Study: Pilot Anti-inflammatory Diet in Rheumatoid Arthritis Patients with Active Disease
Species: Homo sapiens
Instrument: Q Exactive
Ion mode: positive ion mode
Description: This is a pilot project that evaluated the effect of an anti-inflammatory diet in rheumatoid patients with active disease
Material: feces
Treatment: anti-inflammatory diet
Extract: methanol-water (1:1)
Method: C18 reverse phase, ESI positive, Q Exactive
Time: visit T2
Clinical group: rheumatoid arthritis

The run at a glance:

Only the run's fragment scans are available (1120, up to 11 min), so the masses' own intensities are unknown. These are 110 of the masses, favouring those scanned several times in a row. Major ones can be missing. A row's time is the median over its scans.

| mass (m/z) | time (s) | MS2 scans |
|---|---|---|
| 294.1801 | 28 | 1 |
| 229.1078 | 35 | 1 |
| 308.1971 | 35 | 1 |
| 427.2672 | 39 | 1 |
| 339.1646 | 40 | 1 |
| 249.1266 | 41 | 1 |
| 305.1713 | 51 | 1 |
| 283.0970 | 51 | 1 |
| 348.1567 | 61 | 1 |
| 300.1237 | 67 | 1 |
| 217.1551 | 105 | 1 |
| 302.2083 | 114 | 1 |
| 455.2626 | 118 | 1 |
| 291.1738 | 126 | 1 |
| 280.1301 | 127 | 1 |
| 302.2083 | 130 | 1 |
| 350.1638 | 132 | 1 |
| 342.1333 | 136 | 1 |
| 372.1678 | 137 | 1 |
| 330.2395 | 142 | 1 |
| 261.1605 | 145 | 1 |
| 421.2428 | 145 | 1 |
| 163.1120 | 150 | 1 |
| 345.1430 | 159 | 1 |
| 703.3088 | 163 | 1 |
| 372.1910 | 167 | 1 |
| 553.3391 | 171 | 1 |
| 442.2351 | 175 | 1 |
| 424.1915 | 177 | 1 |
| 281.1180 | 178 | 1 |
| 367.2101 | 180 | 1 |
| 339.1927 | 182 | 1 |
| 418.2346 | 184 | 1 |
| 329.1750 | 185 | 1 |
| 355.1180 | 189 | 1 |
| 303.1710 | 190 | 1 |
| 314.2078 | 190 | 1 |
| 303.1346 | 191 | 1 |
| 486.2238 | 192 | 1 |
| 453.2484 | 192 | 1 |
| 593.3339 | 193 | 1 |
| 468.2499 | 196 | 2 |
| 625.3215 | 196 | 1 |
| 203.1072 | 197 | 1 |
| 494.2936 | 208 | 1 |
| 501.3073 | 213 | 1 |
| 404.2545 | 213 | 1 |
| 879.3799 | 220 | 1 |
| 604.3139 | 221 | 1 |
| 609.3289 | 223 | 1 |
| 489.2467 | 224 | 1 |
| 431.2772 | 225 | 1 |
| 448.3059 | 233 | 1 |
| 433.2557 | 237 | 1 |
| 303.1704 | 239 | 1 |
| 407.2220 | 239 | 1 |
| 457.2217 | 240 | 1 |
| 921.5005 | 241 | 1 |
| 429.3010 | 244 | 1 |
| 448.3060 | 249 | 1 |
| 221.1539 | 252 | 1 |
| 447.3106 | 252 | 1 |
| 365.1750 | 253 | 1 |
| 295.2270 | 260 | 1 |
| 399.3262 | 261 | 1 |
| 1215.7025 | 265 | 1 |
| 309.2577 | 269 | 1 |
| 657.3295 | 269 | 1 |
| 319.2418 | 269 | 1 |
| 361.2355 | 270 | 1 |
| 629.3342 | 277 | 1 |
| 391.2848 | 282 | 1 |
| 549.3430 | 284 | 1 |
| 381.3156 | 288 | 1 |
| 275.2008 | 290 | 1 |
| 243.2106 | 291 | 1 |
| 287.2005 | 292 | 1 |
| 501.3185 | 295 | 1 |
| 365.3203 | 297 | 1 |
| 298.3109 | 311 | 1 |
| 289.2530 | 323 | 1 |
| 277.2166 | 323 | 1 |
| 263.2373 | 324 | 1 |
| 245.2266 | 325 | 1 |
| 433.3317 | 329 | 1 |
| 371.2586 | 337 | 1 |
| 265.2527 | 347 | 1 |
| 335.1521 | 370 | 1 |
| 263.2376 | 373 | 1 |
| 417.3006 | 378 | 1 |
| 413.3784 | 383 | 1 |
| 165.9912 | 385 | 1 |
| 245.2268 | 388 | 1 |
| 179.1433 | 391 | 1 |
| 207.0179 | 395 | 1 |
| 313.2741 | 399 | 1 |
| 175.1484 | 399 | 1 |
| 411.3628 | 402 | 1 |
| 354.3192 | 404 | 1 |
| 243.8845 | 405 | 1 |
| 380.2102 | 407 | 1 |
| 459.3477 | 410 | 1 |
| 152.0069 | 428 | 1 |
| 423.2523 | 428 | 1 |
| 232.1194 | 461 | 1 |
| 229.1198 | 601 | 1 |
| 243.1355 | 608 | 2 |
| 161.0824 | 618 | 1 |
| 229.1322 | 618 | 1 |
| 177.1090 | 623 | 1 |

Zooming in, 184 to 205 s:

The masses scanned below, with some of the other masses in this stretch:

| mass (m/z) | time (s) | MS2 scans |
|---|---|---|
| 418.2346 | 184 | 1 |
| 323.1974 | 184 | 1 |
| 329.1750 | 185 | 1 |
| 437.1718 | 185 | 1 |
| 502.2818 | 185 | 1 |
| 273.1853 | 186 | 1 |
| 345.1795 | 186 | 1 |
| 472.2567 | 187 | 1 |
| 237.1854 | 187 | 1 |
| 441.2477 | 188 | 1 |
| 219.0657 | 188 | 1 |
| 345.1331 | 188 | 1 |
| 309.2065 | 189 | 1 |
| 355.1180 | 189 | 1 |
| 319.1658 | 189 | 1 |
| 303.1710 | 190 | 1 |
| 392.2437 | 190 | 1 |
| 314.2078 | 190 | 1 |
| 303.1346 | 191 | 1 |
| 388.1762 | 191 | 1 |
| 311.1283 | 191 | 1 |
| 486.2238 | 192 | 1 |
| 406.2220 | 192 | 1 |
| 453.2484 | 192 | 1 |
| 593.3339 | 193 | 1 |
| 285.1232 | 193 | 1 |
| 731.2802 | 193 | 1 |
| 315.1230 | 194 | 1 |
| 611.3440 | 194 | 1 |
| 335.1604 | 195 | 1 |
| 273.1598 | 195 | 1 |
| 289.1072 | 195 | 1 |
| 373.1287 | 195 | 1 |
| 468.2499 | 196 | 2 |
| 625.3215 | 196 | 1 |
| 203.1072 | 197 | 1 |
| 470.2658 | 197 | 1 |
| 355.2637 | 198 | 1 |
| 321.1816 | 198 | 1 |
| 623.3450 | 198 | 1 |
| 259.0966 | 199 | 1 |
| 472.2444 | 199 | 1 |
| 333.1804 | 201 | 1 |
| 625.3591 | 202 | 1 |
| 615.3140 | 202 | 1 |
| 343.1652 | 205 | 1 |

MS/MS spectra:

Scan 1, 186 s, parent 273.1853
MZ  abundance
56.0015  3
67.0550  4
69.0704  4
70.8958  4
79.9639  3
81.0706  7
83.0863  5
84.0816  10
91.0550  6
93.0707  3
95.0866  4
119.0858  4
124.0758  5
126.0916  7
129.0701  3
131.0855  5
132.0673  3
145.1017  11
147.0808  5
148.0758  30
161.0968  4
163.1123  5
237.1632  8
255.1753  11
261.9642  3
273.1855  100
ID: Losses from the precursor: H2O to 255.1753. By mass alone: 163.1123 C11H15O+, 145.1017 C11H13+, 131.0855 C10H11+, 129.0701 C10H9+, 119.0858 C9H11+, 93.0707 C7H9+, 91.0550 C7H7+, 84.0816 C5H10N+, 83.0863 C6H11+, 81.0706 C6H9+, 69.0704 C5H9+, 67.0550 C5H7+. Commonly read as 91.0550 (benzyl or tropylium), 84.0816 (lysine or pipecolate immonium), though other structures fit.

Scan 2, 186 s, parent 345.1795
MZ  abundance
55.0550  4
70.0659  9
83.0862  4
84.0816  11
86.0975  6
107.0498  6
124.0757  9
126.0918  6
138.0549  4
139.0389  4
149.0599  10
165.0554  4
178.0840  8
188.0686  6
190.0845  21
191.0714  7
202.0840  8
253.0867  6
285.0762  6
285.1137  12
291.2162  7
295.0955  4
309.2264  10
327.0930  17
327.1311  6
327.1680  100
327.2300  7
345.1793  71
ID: Ion formula probably C17H26N2NaO4+. This ion alone may not settle the call.
Fragment ions: m/z 345.1793 precursor; m/z 327.1680 C17H24N2NaO3+ (H2O lost); m/z 202.0840 C10H13NNaO2+; m/z 191.0714 C11H11O3+; m/z 190.0845 C9H13NNaO2+; m/z 188.0686 C9H11NNaO2+; m/z 178.0840 C8H13NNaO2+; m/z 165.0554 C9H9O3+; m/z 149.0599 C9H9O2+; m/z 126.0918 C7H12NO+; m/z 124.0757 C7H10NO+; m/z 107.0498 C7H7O+; m/z 86.0975 C5H12N+; m/z 84.0816 C5H10N+; m/z 83.0862 C6H11+; m/z 70.0659 C4H8N+; m/z 55.0550 C4H7+

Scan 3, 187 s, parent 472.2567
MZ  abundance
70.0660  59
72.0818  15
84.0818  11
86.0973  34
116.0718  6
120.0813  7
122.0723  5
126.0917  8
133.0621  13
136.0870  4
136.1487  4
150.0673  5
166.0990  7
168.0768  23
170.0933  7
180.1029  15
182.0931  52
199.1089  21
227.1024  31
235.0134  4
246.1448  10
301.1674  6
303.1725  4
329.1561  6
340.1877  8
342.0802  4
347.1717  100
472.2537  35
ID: By mass alone: 168.0768 C7H10N3O2+, 126.0917 C7H12NO+, 120.0813 C8H10N+, 86.0973 C5H12N+, 70.0660 C4H8N+. Commonly read as 86.0973 (leucine or isoleucine immonium), 70.0660 (proline immonium), though other structures fit.

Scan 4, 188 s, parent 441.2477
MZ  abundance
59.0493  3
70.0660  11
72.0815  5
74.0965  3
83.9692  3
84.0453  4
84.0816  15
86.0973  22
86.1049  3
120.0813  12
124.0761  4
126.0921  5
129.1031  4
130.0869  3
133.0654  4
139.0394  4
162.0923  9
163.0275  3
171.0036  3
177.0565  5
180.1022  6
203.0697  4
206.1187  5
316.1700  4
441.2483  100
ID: By mass alone: 139.0394 C7H7O3+, 130.0869 C6H12NO2+, 129.1031 C6H13N2O+, 126.0921 C7H12NO+, 124.0761 C7H10NO+, 120.0813 C8H10N+, 86.0973 C5H12N+, 84.0816 C5H10N+, 74.0965 C4H12N+, 72.0815 C4H10N+, 70.0660 C4H8N+, 59.0493 C3H7O+. Commonly read as 120.0813 (phenylalanine immonium), 86.0973 (leucine or isoleucine immonium), 84.0816 (lysine or pipecolate immonium), though other structures fit.

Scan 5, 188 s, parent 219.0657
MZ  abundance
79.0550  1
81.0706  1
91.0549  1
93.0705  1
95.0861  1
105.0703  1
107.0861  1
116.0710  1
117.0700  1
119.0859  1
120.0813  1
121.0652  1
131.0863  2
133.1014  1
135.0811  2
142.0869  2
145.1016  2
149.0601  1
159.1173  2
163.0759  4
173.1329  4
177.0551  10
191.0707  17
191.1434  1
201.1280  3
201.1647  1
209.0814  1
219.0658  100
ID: Ion formula probably C12H11O4+. A better scan would help confirm this.
Fragment ions: m/z 219.0658 precursor; m/z 191.0707 C11H11O3+ (CO lost); m/z 177.0551 C10H9O3+ (C2H2O lost); m/z 163.0759 C10H11O2+ (C2O2 lost); m/z 149.0601 C9H9O2+ (C3H2O2 lost); m/z 135.0811 C9H11O+ (C3O3 lost); m/z 131.0863 C10H11+ (C2O4 lost); m/z 121.0652 C8H9O+ (C4H2O3 lost); m/z 119.0859 C9H11+ (C3O4 lost); m/z 117.0700 C9H9+; m/z 105.0703 C8H9+; m/z 91.0549 C7H7+; m/z 79.0550 C6H7+

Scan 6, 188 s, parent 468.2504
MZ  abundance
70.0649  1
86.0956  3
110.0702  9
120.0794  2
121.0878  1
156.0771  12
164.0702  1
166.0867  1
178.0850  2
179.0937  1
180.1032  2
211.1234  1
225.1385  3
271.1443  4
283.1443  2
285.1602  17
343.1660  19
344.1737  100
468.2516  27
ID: Ion formula probably C26H34N3O5+. Possibly formed in the source.
Fragment ions: m/z 468.2516 precursor; m/z 344.1737 C19H24N2O4+•; m/z 343.1660 C19H23N2O4+; m/z 285.1602 C17H21N2O2+; m/z 156.0771 C6H10N3O2+

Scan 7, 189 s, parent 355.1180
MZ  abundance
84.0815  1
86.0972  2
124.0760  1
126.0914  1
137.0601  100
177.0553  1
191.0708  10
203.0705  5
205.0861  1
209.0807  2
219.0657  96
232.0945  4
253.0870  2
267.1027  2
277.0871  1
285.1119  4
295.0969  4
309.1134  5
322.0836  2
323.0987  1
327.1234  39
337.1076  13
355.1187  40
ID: Composition C20H19O6+; not identified further.
Fragment ions: m/z 355.1187 precursor; m/z 337.1076 C20H17O5+ (H2O lost); m/z 327.1234 C19H19O5+ (CO lost); m/z 309.1134 C19H17O4+ (CH2O2 lost); m/z 295.0969 C18H15O4+ (C2H4O2 lost); m/z 219.0657 C12H11O4+; m/z 203.0705 C12H11O3+; m/z 191.0708 C11H11O3+; m/z 137.0601 C8H9O2+

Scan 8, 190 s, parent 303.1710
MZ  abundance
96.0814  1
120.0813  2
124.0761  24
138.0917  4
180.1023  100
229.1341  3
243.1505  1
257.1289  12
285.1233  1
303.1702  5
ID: Ion formula probably C17H23N2O3+.
Fragment ions: m/z 303.1702 precursor; m/z 257.1289 C15H17N2O2+ (C2H6O lost); m/z 180.1023 C10H14NO2+; m/z 124.0761 C7H10NO+

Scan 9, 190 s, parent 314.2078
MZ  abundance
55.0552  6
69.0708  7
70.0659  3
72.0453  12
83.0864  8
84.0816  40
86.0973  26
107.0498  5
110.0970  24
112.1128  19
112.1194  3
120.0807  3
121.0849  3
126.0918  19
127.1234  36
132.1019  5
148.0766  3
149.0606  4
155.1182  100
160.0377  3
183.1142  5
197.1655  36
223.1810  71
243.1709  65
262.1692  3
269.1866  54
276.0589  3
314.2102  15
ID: Ion C15H28N3O4+, likely [M+H]+ of C15H27N3O4; structure open. Class: Carboxylic acids and derivatives.
Fragment ions: m/z 314.2102 precursor; m/z 269.1866 C14H25N2O3+ (CH3NO lost); m/z 243.1709 C12H23N2O3+ (C3H5NO lost); m/z 223.1810 C13H23N2O+ (C2H5NO3 lost); m/z 197.1655 C11H21N2O+; m/z 183.1142 C9H15N2O2+; m/z 155.1182 C8H15N2O+; m/z 132.1019 C6H14NO2+; m/z 127.1234 C7H15N2+; m/z 126.0918 C7H12NO+; m/z 112.1128 C7H14N+; m/z 110.0970 C7H12N+; m/z 107.0498 C7H7O+; m/z 86.0973 C5H12N+; m/z 84.0816 C5H10N+; m/z 83.0864 C6H11+; m/z 72.0453 C3H6NO+; m/z 69.0708 C5H9+; m/z 55.0552 C4H7+

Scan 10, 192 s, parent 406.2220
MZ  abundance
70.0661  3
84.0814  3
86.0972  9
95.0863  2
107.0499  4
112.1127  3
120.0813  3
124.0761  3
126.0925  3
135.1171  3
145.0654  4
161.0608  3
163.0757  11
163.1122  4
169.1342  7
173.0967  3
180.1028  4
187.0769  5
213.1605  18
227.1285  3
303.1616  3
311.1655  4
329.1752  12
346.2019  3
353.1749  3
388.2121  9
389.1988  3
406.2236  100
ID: Losses from the precursor: H2O to 388.2121, C2H4O2 to 346.2019. By mass alone: 169.1342 C9H17N2O+, 163.1122 C11H15O+, 135.1171 C10H15+, 124.0761 C7H10NO+, 120.0813 C8H10N+, 112.1127 C7H14N+, 107.0499 C7H7O+, 95.0863 C7H11+, 86.0972 C5H12N+, 84.0814 C5H10N+. Commonly read as 120.0813 (phenylalanine immonium), 86.0972 (leucine or isoleucine immonium), 84.0814 (lysine or pipecolate immonium), though other structures fit. Formula candidates: C17H33ClN5O4+ 0.18.

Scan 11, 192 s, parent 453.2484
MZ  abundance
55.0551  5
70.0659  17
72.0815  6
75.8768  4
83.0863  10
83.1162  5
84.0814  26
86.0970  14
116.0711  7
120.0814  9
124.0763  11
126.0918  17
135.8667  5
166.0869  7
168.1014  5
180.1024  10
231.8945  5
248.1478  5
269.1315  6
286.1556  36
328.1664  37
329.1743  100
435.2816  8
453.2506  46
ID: By mass alone: 166.0869 C9H12NO2+, 126.0918 C7H12NO+, 124.0763 C7H10NO+, 120.0814 C8H10N+, 116.0711 C5H10NO2+, 86.0970 C5H12N+, 84.0814 C5H10N+, 83.0863 C6H11+, 72.0815 C4H10N+, 70.0659 C4H8N+. Commonly read as 84.0814 (lysine or pipecolate immonium), 70.0659 (proline immonium), though other structures fit.

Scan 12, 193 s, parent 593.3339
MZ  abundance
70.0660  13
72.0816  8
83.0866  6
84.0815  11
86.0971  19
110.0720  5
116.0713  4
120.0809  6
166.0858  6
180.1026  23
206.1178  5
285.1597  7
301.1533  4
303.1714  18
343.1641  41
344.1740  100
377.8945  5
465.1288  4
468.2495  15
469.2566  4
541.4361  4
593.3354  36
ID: Ion C33H45N4O6+, likely [M+H]+ of C33H44N4O6; structure open. Class: Tetrapyrroles and derivatives.
Possible structures for C33H44N4O6 [M+H]+ (probability): CCC1=C(C)C(Cc2[nH]c(C=C3N=C(CC4NC(=O)C(C)C4CC)C(C)=C3CCC(=O)O)c(CCC(=O)O)c2C)NC1=O (in silico): 0.16; something else: 0.84
Fragment ions: m/z 593.3354 precursor; m/z 468.2495 C26H34N3O5+; m/z 344.1740 C19H24N2O4+•; m/z 303.1714 C17H23N2O3+; m/z 285.1597 C17H21N2O2+; m/z 206.1178 C12H16NO2+; m/z 180.1026 C10H14NO2+; m/z 120.0809 C8H10N+; m/z 116.0713 C5H10NO2+; m/z 110.0720 C5H8N3+; m/z 86.0971 C5H12N+; m/z 84.0815 C5H10N+; m/z 83.0866 C6H11+; m/z 72.0816 C4H10N+; m/z 70.0660 C4H8N+

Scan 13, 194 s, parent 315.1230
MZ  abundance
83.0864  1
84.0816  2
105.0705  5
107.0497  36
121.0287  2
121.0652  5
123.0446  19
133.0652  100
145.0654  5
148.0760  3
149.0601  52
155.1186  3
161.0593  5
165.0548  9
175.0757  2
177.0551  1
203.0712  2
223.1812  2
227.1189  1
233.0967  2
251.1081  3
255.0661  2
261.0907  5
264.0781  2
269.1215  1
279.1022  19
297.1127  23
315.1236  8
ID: Ion C18H19O5+, likely [M+H]+ of C18H18O5; structure open. Class: Furanoid lignans.
Possible structures for C18H18O5 [M+H]+ (probability): 5-Hydroxyenterolactone, O=C1OCC(Cc2cccc(O)c2)C1Cc1cc(O)cc(O)c1: 0.26; 4'-Hydroxyenterolactone, O=C1OCC(Cc2ccc(O)c(O)c2)C1Cc1cccc(O)c1: 0.10; 4-Hydroxyenterolactone, O=C1OCC(Cc2cccc(O)c2)C1Cc1ccc(O)c(O)c1: 0.08; 6'-Hydroxyenterolactone, O=C1OCC(Cc2cc(O)ccc2O)C1Cc1cccc(O)c1: 0.04; 6-Hydroxyenterolactone, O=C1OCC(Cc2cccc(O)c2)C1Cc1cc(O)ccc1O: 0.04; something else: 0.48
Fragment ions: m/z 315.1236 precursor; m/z 297.1127 C18H17O4+ (H2O lost); m/z 279.1022 C18H15O3+ (2 H2O lost); m/z 165.0548 C9H9O3+; m/z 161.0593 C10H9O2+; m/z 149.0601 C9H9O2+; m/z 145.0654 C10H9O+; m/z 133.0652 C9H9O+; m/z 123.0446 C7H7O2+; m/z 121.0652 C8H9O+; m/z 107.0497 C7H7O+; m/z 105.0705 C8H9+

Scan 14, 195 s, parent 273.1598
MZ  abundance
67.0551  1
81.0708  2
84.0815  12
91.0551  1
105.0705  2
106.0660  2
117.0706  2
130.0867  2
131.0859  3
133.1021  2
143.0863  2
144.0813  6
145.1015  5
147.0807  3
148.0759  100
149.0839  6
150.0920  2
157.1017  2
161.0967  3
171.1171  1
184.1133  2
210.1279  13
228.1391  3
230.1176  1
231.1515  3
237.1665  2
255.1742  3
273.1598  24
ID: Ion formula probably C16H21N2O2+. A better scan would help confirm this.
Fragment ions: m/z 273.1598 precursor; m/z 210.1279 C15H16N+ (CH5NO2 lost); m/z 148.0759 C9H10NO+; m/z 145.1015 C11H13+; m/z 144.0813 C10H10N+; m/z 84.0815 C5H10N+

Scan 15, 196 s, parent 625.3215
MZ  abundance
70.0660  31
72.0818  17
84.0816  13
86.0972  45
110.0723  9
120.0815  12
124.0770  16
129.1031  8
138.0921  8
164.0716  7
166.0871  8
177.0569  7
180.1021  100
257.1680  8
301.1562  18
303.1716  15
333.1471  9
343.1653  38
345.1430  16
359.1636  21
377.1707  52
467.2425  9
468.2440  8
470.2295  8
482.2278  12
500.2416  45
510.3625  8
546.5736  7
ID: Ion C33H45N4O8+, likely [M+H]+ of C33H44N4O8; structure open. Class: Tetrapyrroles and derivatives.
Fragment ions: m/z 500.2416 C26H34N3O7+; m/z 470.2295 C25H32N3O6+; m/z 377.1707 C19H25N2O6+; m/z 359.1636 C22H21N3O2+•; m/z 343.1653 C19H23N2O4+; m/z 303.1716 C17H23N2O3+; m/z 301.1562 C17H21N2O3+; m/z 180.1021 C10H14NO2+; m/z 166.0871 C9H12NO2+; m/z 164.0716 C9H10NO2+; m/z 138.0921 C8H12NO+; m/z 129.1031 C6H13N2O+; m/z 124.0770 C7H10NO+; m/z 120.0815 C8H10N+; m/z 110.0723 C5H8N3+; m/z 86.0972 C5H12N+; m/z 84.0816 C5H10N+; m/z 72.0818 C4H10N+; m/z 70.0660 C4H8N+

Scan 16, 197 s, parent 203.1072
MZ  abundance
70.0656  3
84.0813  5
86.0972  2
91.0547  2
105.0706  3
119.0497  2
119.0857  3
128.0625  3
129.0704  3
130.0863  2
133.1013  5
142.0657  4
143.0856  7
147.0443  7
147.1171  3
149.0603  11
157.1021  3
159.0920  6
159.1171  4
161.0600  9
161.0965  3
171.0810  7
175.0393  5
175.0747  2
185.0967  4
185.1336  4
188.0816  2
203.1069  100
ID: Losses from the precursor: CH4O to 171.0810, C3H6 to 161.0600, C4H8 to 147.0443, C2H4O2 to 143.0856. By mass alone: 159.1171 C12H15+, 159.0920 C10H11N2+, 157.1021 C12H13+, 147.1171 C11H15+, 143.0856 C11H11+, 142.0657 C10H8N+, 133.1013 C10H13+, 129.0704 C10H9+, 119.0857 C9H11+, 105.0706 C8H9+, 91.0547 C7H7+, 86.0972 C5H12N+, 84.0813 C5H10N+, 70.0656 C4H8N+. Commonly read as 159.0920 (tryptophan immonium), 91.0547 (benzyl or tropylium), 86.0972 (leucine or isoleucine immonium), though other structures fit.

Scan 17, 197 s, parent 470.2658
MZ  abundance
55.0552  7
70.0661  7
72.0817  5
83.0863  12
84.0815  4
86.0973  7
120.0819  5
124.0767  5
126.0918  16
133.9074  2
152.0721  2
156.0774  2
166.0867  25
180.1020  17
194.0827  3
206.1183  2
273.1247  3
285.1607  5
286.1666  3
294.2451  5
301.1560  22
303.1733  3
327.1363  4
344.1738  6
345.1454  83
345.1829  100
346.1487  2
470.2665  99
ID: Ion formula probably C26H36N3O5+. Possibly formed in the source.
Fragment ions: m/z 470.2665 precursor; m/z 345.1829 C19H25N2O4+; m/z 345.1454 C18H21N2O5+; m/z 327.1363 C18H19N2O4+; m/z 301.1560 C17H21N2O3+; m/z 285.1607 C17H21N2O2+; m/z 180.1020 C10H14NO2+; m/z 166.0867 C9H12NO2+; m/z 126.0918 C7H12NO+; m/z 124.0767 C7H10NO+; m/z 120.0819 C8H10N+; m/z 86.0973 C5H12N+; m/z 83.0863 C6H11+; m/z 72.0817 C4H10N+; m/z 70.0661 C4H8N+; m/z 55.0552 C4H7+

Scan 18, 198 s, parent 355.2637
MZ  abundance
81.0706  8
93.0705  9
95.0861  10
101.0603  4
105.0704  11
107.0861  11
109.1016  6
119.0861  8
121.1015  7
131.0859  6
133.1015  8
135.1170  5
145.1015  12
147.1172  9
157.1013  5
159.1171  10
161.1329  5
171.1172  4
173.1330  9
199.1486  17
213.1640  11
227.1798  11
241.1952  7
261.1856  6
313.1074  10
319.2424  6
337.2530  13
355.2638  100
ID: Composition C24H35O2+; not identified further. Class: Steroids and steroid derivatives.
Fragment ions: m/z 355.2638 precursor; m/z 337.2530 C24H33O+ (H2O lost); m/z 319.2424 C24H31+ (2 H2O lost); m/z 261.1856 C17H25O2+ (C7H10 lost); m/z 241.1952 C18H25+; m/z 227.1798 C17H23+; m/z 213.1640 C16H21+; m/z 199.1486 C15H19+; m/z 173.1330 C13H17+; m/z 171.1172 C13H15+; m/z 161.1329 C12H17+; m/z 159.1171 C12H15+; m/z 157.1013 C12H13+; m/z 147.1172 C11H15+; m/z 145.1015 C11H13+; m/z 135.1170 C10H15+; m/z 133.1015 C10H13+; m/z 131.0859 C10H11+; m/z 121.1015 C9H13+; m/z 119.0861 C9H11+; m/z 109.1016 C8H13+; m/z 107.0861 C8H11+; m/z 105.0704 C8H9+; m/z 101.0603 C5H9O2+; m/z 95.0861 C7H11+; m/z 93.0705 C7H9+; m/z 81.0706 C6H9+

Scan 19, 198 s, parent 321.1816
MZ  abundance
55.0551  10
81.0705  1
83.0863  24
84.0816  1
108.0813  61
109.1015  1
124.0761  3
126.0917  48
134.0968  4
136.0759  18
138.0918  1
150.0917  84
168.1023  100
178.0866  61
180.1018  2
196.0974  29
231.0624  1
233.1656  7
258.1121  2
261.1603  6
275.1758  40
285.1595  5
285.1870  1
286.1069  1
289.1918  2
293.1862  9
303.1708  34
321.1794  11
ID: Ion C17H25N2O4+, likely [M+H]+ of C17H24N2O4; structure open.
Fragment ions: m/z 321.1794 precursor; m/z 303.1708 C17H23N2O3+ (H2O lost); m/z 293.1862 C16H25N2O3+ (CO lost); m/z 275.1758 C16H23N2O2+ (CH2O2 lost); m/z 261.1603 C15H21N2O2+ (C2H4O2 lost); m/z 233.1656 C14H21N2O+ (C3H4O3 lost); m/z 196.0974 C10H14NO3+; m/z 178.0866 C10H12NO2+; m/z 168.1023 C9H14NO2+; m/z 150.0917 C9H12NO+; m/z 136.0759 C8H10NO+; m/z 134.0968 C9H12N+; m/z 126.0917 C7H12NO+; m/z 108.0813 C7H10N+; m/z 83.0863 C6H11+; m/z 55.0551 C4H7+

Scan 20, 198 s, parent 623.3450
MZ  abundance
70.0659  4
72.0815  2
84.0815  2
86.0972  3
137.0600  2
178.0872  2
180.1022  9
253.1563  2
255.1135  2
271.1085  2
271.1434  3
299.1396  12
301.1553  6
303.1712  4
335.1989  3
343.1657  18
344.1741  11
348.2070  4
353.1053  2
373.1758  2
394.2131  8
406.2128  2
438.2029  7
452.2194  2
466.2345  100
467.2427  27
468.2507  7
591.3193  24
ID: Ion formula probably C34H47N4O7+.
Fragment ions: m/z 591.3193 C33H43N4O6+ (CH4O lost); m/z 468.2507 C26H34N3O5+; m/z 466.2345 C26H32N3O5+; m/z 438.2029 C24H28N3O5+; m/z 394.2131 C23H28N3O3+; m/z 348.2070 C22H26N3O+; m/z 344.1741 C19H24N2O4+•; m/z 343.1657 C19H23N2O4+; m/z 301.1553 C17H21N2O3+; m/z 299.1396 C17H19N2O3+; m/z 180.1022 C10H14NO2+

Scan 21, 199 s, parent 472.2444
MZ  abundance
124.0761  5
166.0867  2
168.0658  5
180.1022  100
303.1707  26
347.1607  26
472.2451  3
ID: Ion formula probably C25H34N3O6+. A better scan would help confirm this.
Fragment ions: m/z 472.2451 precursor; m/z 347.1607 C18H23N2O5+; m/z 303.1707 C17H23N2O3+; m/z 180.1022 C10H14NO2+; m/z 168.0658 C8H10NO3+; m/z 124.0761 C7H10NO+

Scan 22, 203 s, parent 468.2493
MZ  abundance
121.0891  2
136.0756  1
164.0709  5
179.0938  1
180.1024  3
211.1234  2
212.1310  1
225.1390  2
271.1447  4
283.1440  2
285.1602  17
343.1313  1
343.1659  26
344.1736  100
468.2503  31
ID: Formula candidates: C26H34N3O5+ 0.71. The first would be C26H33N3O5 as [M+H]+. Under C26H34N3O5+: assigned ions: 343.1659 C19H23N2O4+, 285.1602 C17H21N2O2+, 164.0709 C9H10NO2+.

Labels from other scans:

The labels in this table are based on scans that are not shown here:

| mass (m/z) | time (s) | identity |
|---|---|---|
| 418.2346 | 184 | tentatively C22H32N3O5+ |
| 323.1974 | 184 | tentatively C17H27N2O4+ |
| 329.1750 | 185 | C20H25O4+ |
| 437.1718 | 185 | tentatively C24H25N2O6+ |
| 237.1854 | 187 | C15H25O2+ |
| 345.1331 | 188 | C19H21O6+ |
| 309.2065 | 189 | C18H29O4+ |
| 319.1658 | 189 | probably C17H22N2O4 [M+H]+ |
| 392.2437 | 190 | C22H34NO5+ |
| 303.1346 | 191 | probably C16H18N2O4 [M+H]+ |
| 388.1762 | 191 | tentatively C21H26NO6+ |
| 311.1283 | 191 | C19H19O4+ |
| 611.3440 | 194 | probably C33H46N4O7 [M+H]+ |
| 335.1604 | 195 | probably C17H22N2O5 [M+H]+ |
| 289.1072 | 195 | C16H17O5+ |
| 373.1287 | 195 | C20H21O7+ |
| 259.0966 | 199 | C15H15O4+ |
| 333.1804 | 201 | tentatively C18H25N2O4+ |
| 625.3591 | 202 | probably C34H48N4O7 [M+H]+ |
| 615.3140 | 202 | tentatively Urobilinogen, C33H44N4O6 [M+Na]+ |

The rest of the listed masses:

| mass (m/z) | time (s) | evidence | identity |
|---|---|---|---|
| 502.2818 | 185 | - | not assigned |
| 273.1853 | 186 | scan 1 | not assigned |
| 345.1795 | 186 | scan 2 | tentatively C17H26N2NaO4+ |
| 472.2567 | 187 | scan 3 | not assigned |
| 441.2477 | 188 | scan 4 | not assigned |
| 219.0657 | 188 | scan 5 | tentatively C12H11O4+ |
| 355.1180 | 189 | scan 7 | C20H19O6+ |
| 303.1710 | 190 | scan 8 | tentatively C17H23N2O3+ |
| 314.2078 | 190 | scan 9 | probably C15H27N3O4 [M+H]+ |
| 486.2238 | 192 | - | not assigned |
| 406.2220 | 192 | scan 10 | not assigned |
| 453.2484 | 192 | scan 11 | not assigned |
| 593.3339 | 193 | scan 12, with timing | probably [M+H-H2O]+ of the molecule that gives 611.3440 (C33H46N4O7) |
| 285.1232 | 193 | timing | probably [M+H-H2O]+ of the molecule that gives 303.1346 (C16H18N2O4) |
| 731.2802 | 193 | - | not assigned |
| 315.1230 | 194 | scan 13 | probably C18H18O5 [M+H]+ |
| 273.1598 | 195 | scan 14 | tentatively C16H21N2O2+ |
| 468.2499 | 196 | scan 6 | tentatively C26H34N3O5+ |
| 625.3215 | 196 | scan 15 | probably C33H44N4O8 [M+H]+ |
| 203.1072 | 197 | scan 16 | not assigned |
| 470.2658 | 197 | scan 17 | tentatively C26H36N3O5+ |
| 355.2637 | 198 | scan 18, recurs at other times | C24H35O2+ (perhaps background, or a peak's tail) |
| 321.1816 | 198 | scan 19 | probably C17H24N2O4 [M+H]+ |
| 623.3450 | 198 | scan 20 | tentatively C34H47N4O7+ |
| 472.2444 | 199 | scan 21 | tentatively C25H34N3O6+ |
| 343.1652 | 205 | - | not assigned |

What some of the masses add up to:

- At 191 s, 2 masses probably come from one molecule, C16H18N2O4: 303.1346 [M+H]+ and 285.1232 [M+H-H2O]+.
- At 194 s, 2 masses probably come from one molecule, C33H46N4O7: 611.3440 [M+H]+ and 593.3339 [M+H-H2O]+.